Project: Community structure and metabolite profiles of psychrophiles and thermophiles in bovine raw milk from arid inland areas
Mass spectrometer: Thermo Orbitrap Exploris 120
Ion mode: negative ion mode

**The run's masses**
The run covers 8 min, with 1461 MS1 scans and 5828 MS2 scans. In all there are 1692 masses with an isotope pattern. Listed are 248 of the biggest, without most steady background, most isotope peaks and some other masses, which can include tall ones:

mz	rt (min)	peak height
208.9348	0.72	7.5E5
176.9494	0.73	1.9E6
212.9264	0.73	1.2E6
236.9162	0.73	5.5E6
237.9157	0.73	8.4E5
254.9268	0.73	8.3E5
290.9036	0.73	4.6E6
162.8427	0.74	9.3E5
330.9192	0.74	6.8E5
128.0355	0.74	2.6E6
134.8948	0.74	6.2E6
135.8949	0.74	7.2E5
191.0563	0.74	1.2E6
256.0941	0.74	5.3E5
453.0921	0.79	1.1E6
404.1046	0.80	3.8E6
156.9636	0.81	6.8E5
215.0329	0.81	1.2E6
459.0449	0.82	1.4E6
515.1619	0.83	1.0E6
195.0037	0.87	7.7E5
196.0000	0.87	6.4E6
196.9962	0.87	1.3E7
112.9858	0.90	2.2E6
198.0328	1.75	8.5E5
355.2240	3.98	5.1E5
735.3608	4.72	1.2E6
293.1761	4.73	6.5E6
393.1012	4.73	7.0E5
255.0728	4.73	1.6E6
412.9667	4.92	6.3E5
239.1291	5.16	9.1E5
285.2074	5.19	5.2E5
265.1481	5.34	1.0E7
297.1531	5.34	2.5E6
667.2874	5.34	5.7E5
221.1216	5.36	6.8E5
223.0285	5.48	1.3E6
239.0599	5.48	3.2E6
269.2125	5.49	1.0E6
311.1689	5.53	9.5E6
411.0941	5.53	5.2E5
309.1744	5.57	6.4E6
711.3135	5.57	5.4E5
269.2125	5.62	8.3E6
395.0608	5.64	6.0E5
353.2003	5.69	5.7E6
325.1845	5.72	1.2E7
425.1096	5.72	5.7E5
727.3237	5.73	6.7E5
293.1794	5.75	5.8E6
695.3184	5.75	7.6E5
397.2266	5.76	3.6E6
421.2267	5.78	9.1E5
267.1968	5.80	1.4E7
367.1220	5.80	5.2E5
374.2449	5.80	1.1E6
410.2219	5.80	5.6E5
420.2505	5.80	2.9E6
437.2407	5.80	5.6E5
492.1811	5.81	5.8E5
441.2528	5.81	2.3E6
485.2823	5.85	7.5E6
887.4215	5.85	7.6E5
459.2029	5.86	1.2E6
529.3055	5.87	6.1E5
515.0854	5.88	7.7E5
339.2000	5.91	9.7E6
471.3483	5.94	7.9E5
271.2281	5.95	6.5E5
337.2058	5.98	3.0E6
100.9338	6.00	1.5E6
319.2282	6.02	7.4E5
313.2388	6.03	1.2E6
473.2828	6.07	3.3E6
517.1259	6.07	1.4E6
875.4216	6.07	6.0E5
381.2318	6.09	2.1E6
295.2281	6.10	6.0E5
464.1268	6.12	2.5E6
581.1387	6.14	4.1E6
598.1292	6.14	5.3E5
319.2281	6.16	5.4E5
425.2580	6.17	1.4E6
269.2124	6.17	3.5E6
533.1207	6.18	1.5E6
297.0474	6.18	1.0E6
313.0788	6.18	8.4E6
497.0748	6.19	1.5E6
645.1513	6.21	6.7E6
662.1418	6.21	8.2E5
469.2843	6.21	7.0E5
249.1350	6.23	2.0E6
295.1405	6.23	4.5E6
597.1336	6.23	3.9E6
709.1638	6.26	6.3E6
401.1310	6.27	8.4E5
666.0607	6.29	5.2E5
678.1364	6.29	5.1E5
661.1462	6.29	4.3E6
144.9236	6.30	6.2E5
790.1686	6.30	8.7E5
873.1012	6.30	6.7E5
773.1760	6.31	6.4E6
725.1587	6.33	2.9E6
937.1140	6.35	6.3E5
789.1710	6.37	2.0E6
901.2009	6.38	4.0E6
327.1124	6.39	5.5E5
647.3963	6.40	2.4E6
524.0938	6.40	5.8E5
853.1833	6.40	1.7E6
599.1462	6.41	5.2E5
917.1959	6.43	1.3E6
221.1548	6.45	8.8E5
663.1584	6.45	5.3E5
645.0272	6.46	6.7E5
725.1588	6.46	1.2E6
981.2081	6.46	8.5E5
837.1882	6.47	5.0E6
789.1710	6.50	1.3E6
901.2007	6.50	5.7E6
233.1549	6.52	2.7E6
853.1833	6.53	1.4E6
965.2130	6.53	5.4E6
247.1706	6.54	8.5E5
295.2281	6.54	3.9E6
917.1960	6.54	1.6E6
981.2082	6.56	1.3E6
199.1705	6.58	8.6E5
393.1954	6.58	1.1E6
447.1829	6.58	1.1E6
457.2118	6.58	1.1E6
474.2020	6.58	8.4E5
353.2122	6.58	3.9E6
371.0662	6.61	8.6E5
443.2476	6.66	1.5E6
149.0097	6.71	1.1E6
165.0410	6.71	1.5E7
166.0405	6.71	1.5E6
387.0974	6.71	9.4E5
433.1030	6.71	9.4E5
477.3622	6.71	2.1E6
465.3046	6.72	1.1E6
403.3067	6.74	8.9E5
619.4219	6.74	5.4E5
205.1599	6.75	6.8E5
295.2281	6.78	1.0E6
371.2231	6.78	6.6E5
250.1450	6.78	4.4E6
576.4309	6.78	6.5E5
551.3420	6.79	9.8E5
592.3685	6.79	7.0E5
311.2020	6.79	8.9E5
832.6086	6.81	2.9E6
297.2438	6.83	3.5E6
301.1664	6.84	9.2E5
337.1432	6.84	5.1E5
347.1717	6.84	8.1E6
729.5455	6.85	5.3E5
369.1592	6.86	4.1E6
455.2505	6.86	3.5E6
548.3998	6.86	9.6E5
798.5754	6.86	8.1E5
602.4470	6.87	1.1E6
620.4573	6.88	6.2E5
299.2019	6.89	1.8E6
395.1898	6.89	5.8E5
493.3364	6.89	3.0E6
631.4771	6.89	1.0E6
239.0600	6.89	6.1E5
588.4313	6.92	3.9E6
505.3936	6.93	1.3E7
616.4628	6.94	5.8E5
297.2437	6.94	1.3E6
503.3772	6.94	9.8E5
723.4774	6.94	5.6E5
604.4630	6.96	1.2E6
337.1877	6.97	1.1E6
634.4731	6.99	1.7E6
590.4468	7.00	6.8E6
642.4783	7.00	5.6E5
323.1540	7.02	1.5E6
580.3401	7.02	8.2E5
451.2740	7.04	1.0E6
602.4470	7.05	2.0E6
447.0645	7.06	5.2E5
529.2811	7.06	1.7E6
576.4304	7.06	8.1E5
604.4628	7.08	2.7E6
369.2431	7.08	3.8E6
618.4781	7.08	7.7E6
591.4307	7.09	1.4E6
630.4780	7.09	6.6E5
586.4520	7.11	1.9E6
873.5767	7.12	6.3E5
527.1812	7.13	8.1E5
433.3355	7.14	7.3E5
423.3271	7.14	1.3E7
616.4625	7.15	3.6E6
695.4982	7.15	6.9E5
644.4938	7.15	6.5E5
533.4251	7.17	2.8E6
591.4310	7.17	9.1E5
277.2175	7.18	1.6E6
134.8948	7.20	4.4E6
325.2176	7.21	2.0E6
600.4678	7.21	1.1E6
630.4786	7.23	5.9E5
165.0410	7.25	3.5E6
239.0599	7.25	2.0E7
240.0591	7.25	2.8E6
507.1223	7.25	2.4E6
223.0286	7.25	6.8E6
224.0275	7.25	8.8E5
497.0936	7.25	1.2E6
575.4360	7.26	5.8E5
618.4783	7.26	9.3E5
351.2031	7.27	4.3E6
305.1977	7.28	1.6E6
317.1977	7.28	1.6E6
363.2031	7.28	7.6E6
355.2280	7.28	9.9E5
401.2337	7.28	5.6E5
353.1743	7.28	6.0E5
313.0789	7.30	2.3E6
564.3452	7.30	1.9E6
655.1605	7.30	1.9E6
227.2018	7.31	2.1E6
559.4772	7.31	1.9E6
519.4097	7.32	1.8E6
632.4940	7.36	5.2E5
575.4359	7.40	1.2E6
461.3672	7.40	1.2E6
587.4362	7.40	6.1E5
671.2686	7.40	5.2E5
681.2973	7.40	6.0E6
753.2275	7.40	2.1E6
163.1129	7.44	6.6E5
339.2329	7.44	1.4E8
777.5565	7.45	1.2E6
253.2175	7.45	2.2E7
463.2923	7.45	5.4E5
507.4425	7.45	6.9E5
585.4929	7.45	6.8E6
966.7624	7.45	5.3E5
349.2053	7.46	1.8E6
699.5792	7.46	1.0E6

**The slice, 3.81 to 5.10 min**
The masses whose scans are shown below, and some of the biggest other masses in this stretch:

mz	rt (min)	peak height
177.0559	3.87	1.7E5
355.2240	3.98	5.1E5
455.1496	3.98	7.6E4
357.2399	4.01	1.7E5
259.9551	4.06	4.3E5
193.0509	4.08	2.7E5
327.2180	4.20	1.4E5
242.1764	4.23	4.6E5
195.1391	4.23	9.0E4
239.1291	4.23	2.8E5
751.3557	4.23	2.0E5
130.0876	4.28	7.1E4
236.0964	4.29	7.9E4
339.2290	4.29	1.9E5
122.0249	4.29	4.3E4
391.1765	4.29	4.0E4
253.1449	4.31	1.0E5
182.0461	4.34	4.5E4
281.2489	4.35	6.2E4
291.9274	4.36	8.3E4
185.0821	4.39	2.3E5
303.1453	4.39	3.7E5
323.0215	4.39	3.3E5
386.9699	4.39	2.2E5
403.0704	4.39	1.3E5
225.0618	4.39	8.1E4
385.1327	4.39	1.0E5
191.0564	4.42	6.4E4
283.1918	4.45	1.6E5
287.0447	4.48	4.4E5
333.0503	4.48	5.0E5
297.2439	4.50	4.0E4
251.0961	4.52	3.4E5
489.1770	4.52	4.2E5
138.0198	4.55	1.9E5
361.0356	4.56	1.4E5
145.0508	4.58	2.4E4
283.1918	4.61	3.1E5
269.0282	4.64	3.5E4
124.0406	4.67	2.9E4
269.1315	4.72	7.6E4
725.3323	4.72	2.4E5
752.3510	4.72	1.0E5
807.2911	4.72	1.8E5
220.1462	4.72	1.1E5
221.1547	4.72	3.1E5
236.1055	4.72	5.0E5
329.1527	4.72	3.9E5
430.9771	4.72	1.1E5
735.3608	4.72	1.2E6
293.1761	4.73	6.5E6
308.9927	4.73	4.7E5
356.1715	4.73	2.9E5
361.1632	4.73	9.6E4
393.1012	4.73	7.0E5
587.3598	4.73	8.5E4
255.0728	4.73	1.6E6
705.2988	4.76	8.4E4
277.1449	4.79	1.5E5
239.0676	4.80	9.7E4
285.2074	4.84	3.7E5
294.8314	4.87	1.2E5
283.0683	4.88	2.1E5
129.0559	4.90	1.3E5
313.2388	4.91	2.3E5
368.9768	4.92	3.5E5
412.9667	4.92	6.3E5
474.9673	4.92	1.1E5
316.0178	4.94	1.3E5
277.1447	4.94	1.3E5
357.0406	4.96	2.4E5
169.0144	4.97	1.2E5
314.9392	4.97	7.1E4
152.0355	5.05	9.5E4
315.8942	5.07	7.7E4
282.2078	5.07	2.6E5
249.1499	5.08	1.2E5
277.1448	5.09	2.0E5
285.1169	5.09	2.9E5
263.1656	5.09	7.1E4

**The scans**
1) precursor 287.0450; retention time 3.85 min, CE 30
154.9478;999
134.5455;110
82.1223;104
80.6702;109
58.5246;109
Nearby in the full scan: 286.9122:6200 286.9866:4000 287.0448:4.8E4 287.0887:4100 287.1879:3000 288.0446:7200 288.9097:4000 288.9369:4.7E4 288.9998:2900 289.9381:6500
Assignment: Reads as inorganic or metal-containing ion. A better scan would help confirm this. Confidence 0.78.

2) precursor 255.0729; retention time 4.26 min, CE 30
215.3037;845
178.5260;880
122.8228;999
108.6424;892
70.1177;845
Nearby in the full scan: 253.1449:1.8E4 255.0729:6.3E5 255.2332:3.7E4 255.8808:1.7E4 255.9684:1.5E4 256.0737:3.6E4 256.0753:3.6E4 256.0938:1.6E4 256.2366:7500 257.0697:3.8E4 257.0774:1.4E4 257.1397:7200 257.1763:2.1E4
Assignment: Tentative composition C8H15O9-. Another ion of the same compound would help confirm this.

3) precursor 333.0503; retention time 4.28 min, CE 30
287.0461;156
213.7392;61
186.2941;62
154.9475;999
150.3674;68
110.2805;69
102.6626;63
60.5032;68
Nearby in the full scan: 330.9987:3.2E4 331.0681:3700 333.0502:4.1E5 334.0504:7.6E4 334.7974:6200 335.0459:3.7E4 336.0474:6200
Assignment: Reads as inorganic or metal-containing ion. Confidence 0.80.

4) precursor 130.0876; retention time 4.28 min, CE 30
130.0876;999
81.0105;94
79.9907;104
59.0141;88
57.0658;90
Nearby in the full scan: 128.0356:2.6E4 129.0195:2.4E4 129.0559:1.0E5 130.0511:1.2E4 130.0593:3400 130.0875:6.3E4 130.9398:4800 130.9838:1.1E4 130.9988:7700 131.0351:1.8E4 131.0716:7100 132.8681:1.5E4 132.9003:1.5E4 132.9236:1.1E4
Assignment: C6H12NO2-; most likely C6H13NO2 as [M-H]-. No structure assigned.

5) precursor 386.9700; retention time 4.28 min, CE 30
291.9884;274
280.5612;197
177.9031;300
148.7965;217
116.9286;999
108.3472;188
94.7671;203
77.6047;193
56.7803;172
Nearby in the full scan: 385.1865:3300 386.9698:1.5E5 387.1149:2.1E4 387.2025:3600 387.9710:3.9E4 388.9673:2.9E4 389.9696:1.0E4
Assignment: Reads as inorganic or metal-containing ion. Confidence 0.80.

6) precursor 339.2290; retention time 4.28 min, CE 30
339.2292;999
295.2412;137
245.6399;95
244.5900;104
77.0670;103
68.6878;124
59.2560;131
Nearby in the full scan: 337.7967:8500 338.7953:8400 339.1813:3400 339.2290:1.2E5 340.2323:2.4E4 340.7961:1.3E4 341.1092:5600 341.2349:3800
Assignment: The ion is C18H31N2O4-. A better scan would help confirm this.

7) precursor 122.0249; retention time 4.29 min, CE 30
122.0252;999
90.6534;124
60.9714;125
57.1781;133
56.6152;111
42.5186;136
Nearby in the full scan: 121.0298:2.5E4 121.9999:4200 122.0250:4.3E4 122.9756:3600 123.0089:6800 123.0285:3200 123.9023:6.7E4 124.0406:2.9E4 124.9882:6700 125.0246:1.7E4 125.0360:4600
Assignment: The ion is C6H4NO2-. A better scan would help confirm this.

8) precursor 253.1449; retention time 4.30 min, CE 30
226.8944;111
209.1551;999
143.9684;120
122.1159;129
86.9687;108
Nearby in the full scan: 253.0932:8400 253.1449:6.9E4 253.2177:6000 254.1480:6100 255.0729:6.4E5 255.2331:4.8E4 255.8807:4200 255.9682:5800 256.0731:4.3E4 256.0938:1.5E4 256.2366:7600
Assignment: C14H21O4-; most likely C14H22O4 as [M-H]-. No structure assigned. Confidence 0.83.
Peaks: 209.1551 = C13H21O2-
Chance of each structure for C14H22O4 [M-H]-: C=C1C(=O)OC(CCCCCCCC)C1C(=O)O 0.37 | something else 0.63

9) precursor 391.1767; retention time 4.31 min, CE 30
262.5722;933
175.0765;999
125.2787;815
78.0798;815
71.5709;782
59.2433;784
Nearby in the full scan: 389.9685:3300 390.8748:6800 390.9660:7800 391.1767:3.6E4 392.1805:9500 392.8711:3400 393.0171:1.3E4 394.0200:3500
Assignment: Tentative composition C21H27O7-. A better scan would help confirm this. Some main peaks are unassigned, so the spectrum may be mixed.

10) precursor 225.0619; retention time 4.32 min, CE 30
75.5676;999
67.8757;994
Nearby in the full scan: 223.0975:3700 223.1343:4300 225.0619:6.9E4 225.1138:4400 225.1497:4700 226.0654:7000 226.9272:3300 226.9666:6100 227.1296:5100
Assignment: The ion is C7H13O8-. A better scan would help confirm this. Some main peaks are unassigned, so the spectrum may be mixed.

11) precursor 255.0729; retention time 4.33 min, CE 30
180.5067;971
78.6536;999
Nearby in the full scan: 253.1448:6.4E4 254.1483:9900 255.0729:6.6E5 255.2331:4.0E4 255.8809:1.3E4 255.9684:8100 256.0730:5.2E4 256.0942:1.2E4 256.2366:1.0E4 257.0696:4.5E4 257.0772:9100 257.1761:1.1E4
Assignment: Tentative composition C8H15O9-. Another ion of the same compound would help confirm this.

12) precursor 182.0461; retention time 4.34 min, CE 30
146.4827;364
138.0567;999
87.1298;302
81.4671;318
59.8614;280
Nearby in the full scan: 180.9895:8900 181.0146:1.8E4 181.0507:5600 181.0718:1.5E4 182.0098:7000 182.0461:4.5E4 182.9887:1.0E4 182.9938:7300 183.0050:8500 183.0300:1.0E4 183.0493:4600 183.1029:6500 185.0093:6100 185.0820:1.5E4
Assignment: The ion is C8H8NO4-. A better scan would help confirm this. Some main peaks are unassigned, so the spectrum may be mixed.

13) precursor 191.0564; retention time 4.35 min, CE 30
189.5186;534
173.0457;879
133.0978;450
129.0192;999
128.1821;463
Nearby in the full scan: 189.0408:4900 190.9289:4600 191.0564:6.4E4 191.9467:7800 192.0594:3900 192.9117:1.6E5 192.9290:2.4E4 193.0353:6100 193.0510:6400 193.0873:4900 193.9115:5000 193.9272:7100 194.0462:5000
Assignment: The ion is C7H11O6-. Confidence 1.00.
Peaks: 129.0192 = C5H5O4- | 173.0457 = C7H9O5-

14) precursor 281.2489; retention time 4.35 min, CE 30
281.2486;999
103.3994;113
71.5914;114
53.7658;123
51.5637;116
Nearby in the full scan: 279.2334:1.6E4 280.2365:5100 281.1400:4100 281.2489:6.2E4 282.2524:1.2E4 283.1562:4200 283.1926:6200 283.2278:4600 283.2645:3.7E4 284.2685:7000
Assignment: The ion is C18H33O2-. A better scan would help confirm this.

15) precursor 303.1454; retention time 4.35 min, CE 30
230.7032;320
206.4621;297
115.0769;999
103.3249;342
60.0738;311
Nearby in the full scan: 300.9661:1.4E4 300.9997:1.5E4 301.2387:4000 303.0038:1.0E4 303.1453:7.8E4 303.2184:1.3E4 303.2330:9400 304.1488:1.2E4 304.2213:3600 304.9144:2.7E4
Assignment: Tentative composition C14H23O7-. A better scan would help confirm this.

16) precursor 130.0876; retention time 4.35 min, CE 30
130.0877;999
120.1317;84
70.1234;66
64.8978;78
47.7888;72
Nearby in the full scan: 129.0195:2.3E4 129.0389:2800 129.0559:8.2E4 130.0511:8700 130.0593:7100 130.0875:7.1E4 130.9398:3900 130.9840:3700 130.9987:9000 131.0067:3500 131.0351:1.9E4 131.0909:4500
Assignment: The ion is C6H12NO2-. A better scan would help confirm this.

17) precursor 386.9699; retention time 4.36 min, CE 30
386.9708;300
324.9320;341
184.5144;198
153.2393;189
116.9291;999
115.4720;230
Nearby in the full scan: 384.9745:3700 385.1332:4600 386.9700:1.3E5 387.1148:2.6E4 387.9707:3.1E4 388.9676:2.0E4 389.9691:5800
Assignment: Reads as inorganic or metal-containing ion. Confidence 0.80.

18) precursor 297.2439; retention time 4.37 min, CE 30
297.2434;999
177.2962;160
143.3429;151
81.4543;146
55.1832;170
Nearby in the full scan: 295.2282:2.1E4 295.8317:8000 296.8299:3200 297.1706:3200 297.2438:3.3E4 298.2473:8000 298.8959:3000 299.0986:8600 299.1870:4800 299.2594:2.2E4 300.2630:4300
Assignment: Tentative composition C18H33O3-. A better scan would help confirm this.

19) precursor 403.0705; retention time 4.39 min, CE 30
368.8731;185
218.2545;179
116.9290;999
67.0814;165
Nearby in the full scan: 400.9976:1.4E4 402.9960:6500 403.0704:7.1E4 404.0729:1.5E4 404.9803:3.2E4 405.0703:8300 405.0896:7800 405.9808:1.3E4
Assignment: Reads as inorganic or metal-containing ion. Confidence 0.65.

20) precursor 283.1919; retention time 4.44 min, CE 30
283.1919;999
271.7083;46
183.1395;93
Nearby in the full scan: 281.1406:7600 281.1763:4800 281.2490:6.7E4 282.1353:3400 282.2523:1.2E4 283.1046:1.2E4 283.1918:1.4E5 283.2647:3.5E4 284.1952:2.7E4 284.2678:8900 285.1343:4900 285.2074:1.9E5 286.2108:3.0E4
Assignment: Tentative composition C16H27O4-. A better scan would help confirm this. Confidence 0.86.
Peaks: 183.1395 = C11H19O2- | 283.1919 = C16H27O4- precursor

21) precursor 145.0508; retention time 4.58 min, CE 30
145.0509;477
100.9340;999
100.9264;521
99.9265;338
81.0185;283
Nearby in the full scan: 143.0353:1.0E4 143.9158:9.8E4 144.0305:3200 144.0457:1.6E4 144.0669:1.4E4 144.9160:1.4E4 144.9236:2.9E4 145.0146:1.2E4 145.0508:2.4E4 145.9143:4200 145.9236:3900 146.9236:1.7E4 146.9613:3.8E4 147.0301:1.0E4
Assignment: Tentative composition C6H9O4-. Some main peaks are unassigned, so the spectrum may be mixed. The spectrum may be mixed.

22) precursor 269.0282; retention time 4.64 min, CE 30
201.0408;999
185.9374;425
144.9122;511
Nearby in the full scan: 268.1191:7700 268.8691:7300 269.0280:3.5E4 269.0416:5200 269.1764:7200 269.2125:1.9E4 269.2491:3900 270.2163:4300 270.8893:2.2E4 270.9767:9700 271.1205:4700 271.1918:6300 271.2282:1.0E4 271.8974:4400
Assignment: Tentative composition C9H10NaO8-. Another ion of the same compound would help confirm this. Confidence 0.88. The spectrum may be mixed.
Peaks: 201.0408 = C8H9O6-

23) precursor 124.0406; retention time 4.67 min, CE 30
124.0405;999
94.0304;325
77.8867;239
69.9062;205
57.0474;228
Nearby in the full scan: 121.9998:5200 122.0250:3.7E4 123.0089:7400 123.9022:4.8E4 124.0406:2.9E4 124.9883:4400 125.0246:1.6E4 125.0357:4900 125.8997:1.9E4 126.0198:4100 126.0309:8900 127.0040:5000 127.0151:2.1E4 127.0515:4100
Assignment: C6H6NO2-; most likely C6H7NO2 as [M-H]-. No structure assigned. The spectrum may be mixed.

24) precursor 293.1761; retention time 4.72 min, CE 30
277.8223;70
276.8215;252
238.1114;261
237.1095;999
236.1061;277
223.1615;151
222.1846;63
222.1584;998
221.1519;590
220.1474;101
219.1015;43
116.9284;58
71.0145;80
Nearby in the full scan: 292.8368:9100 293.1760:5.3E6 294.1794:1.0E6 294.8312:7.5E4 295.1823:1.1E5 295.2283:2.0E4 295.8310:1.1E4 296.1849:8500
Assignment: C17H25O4-; most likely C17H26O4 as [M-H]-. No structure assigned. Some main peaks are unassigned, so the spectrum may be mixed.

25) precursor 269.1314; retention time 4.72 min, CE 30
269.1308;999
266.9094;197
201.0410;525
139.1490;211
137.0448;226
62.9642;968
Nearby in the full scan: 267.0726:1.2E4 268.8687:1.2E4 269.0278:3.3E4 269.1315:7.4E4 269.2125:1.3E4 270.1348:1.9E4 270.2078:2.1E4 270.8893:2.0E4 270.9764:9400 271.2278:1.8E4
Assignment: Tentative composition C14H22O3P-. A better scan would help confirm this. Confidence 0.77.
Peaks: 139.1490 = C10H19- | 269.1308 = C14H22O3P- precursor

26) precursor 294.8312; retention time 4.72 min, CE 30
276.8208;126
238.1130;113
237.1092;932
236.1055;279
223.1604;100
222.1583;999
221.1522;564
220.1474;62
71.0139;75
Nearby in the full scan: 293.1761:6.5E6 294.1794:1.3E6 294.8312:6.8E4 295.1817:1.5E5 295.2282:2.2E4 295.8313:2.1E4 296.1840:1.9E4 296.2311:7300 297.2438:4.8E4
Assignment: Reads as inorganic or metal-containing ion. A better scan would help confirm this. Confidence 0.78. The spectrum may be mixed.

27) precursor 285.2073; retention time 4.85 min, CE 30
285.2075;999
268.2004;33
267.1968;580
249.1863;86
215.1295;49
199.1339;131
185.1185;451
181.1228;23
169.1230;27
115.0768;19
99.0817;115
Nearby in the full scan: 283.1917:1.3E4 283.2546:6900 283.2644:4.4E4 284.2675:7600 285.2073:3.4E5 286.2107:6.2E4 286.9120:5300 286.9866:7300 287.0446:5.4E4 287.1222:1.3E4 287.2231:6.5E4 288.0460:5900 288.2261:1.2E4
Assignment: C16H29O4-; most likely C16H30O4 as [M-H]-. No structure assigned. Confidence 0.99.
Peaks: 99.0817 = C6H11O- | 169.1230 = C10H17O2- | 185.1185 = C10H17O3- | 199.1339 = C11H19O3- | 215.1295 = C11H19O4- | 249.1863 = C16H25O2- | 267.1968 = C16H27O3- | 285.2075 = C16H29O4- precursor
Chance of each structure for C16H30O4 [M-H]-: CCCCC1OC1C(O)CCCCCCCCC(=O)O (in silico) 0.10 | something else 0.90

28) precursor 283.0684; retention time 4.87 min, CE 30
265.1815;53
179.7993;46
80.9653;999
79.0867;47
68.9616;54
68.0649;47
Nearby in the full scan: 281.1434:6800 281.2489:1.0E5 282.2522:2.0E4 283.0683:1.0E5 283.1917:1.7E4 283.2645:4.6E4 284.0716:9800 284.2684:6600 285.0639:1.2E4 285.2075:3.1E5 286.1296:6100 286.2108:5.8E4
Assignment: Tentative formulas, best first: C10H19O5S2-, score 0.08.

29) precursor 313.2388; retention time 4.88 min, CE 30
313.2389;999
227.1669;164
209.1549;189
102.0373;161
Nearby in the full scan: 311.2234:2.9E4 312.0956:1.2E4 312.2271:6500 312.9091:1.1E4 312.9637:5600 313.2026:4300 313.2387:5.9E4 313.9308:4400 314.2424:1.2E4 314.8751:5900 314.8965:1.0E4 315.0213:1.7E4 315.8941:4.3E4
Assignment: The ion is C18H33O4-. Confidence 0.96.
Peaks: 209.1549 = C13H21O2- | 227.1669 = C13H23O3- | 313.2389 = C18H33O4- precursor

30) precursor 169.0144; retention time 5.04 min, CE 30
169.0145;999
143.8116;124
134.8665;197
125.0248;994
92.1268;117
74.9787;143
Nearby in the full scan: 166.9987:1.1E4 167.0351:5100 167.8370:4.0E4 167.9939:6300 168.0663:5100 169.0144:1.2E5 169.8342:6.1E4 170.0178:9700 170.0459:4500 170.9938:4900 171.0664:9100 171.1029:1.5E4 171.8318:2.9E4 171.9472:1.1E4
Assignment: C7H5O5-; most likely C7H6O5 as [M-H]-. No structure assigned. Confidence 0.98.
Peaks: 125.0248 = C6H5O3- | 169.0145 = C7H5O5- precursor

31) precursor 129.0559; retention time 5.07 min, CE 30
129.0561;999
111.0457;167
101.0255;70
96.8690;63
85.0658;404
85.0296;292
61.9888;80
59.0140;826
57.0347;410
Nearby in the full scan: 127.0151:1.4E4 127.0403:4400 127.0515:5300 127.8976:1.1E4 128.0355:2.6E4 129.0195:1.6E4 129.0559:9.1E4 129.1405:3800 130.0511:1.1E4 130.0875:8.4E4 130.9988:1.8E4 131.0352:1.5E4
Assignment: The ion is C6H9O3-. Confidence 1.00.
Peaks: 57.0347 = C3H5O- | 59.0140 = C2H3O2- | 85.0296 = C4H5O2- | 85.0658 = C5H9O- | 101.0255 = C4H5O3- | 111.0457 = C6H7O2- | 129.0561 = C6H9O3- precursor

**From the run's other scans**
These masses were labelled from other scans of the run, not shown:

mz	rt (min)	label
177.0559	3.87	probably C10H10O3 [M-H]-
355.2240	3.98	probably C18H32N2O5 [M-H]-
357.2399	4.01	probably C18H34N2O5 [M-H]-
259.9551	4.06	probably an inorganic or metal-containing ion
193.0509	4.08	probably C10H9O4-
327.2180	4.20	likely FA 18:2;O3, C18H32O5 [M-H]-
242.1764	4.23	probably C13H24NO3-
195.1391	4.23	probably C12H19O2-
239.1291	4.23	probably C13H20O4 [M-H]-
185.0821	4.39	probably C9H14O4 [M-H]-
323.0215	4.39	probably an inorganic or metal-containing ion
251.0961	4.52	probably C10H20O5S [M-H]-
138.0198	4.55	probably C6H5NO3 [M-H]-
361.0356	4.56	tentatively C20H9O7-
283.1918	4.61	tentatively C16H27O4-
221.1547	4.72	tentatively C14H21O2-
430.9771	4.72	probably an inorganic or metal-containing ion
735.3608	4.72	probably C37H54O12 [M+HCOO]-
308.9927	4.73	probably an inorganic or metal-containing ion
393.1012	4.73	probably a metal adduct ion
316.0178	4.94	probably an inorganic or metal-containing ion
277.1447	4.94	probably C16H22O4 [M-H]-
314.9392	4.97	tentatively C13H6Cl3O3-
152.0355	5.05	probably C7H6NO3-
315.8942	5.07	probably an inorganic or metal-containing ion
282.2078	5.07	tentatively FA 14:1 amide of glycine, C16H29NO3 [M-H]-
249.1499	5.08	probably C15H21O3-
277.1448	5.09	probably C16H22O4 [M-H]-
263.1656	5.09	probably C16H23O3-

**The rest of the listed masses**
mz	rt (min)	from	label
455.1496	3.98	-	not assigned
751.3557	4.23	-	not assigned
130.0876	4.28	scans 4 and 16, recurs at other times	probably C6H13NO2 [M-H]- (perhaps background, or a peak's tail)
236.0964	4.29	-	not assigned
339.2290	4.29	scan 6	probably C18H31N2O4-
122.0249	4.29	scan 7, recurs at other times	probably C6H4NO2- (perhaps background, or a peak's tail)
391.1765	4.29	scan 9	tentatively C21H27O7- (the spectrum may be mixed)
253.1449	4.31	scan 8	probably C14H22O4 [M-H]-
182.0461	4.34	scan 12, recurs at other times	probably C8H8NO4- (the spectrum may be mixed) (perhaps background, or a peak's tail)
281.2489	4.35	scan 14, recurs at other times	probably C18H33O2- (perhaps background, or a peak's tail)
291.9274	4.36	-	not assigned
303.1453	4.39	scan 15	tentatively C14H23O7-
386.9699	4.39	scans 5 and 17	probably an inorganic or metal-containing ion
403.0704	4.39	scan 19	probably an inorganic or metal-containing ion
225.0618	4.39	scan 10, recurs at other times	probably C7H13O8- (the spectrum may be mixed) (perhaps background, or a peak's tail)
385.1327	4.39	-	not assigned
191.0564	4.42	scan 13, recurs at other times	C7H11O6- (perhaps background, or a peak's tail)
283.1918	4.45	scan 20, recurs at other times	tentatively C16H27O4- (perhaps background, or a peak's tail)
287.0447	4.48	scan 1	probably an inorganic or metal-containing ion
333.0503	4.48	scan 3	probably an inorganic or metal-containing ion
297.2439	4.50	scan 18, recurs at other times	tentatively C18H33O3- (perhaps background, or a peak's tail)
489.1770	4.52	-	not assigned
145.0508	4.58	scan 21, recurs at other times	tentatively C6H9O4- (the spectrum may be mixed) (perhaps background, or a peak's tail)
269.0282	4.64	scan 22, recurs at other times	tentatively C9H10NaO8- (the spectrum may be mixed) (perhaps background, or a peak's tail)
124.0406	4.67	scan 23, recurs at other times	probably C6H7NO2 [M-H]- (the spectrum may be mixed) (perhaps background, or a peak's tail)
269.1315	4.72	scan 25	tentatively C14H22O3P-
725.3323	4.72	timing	probably [M+Cl]- of the molecule that gives 735.3608 (C37H54O12)
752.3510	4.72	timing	probably [M+NO3]- of the molecule that gives 735.3608 (C37H54O12)
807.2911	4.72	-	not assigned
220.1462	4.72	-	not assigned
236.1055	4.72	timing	probably an in-source fragment of the molecule that gives 293.1761 (C17H26O4)
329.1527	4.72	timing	probably [M+Cl]- of the molecule that gives 293.1761 (C17H26O4)
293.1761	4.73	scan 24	probably C17H26O4 [M-H]- (the spectrum may be mixed)
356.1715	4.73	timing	probably [M+NO3]- of the molecule that gives 293.1761 (C17H26O4)
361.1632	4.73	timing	probably [M-H+HCOONa]- of the molecule that gives 293.1761 (C17H26O4)
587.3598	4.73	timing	probably [2M-H]- of the molecule that gives 293.1761 (C17H26O4)
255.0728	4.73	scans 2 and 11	tentatively C8H15O9-
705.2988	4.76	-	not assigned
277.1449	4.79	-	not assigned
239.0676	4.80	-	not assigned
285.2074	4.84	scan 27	probably C16H30O4 [M-H]-
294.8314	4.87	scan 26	probably an inorganic or metal-containing ion
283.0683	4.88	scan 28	not assigned
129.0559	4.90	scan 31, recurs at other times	C6H9O3- (perhaps background, or a peak's tail)
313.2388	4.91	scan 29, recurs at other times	C18H33O4- (perhaps background, or a peak's tail)
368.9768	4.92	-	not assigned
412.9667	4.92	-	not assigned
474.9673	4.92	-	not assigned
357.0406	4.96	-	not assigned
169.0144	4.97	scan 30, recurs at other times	probably C7H6O5 [M-H]- (perhaps background, or a peak's tail)
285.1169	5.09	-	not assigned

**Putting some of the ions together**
- At 4.72 min, 3 masses probably come from one molecule, C37H54O12: 735.3608 [M+HCOO]-, 725.3323 [M+Cl]- and 752.3510 [M+NO3]-.
- At 4.73 min, 6 masses probably come from one molecule, C17H26O4: 293.1761 [M-H]-, 329.1527 [M+Cl]-, 356.1715 [M+NO3]-, 361.1632 [M-H+HCOONa]-, 587.3598 [2M-H]- and 236.1055 fragment.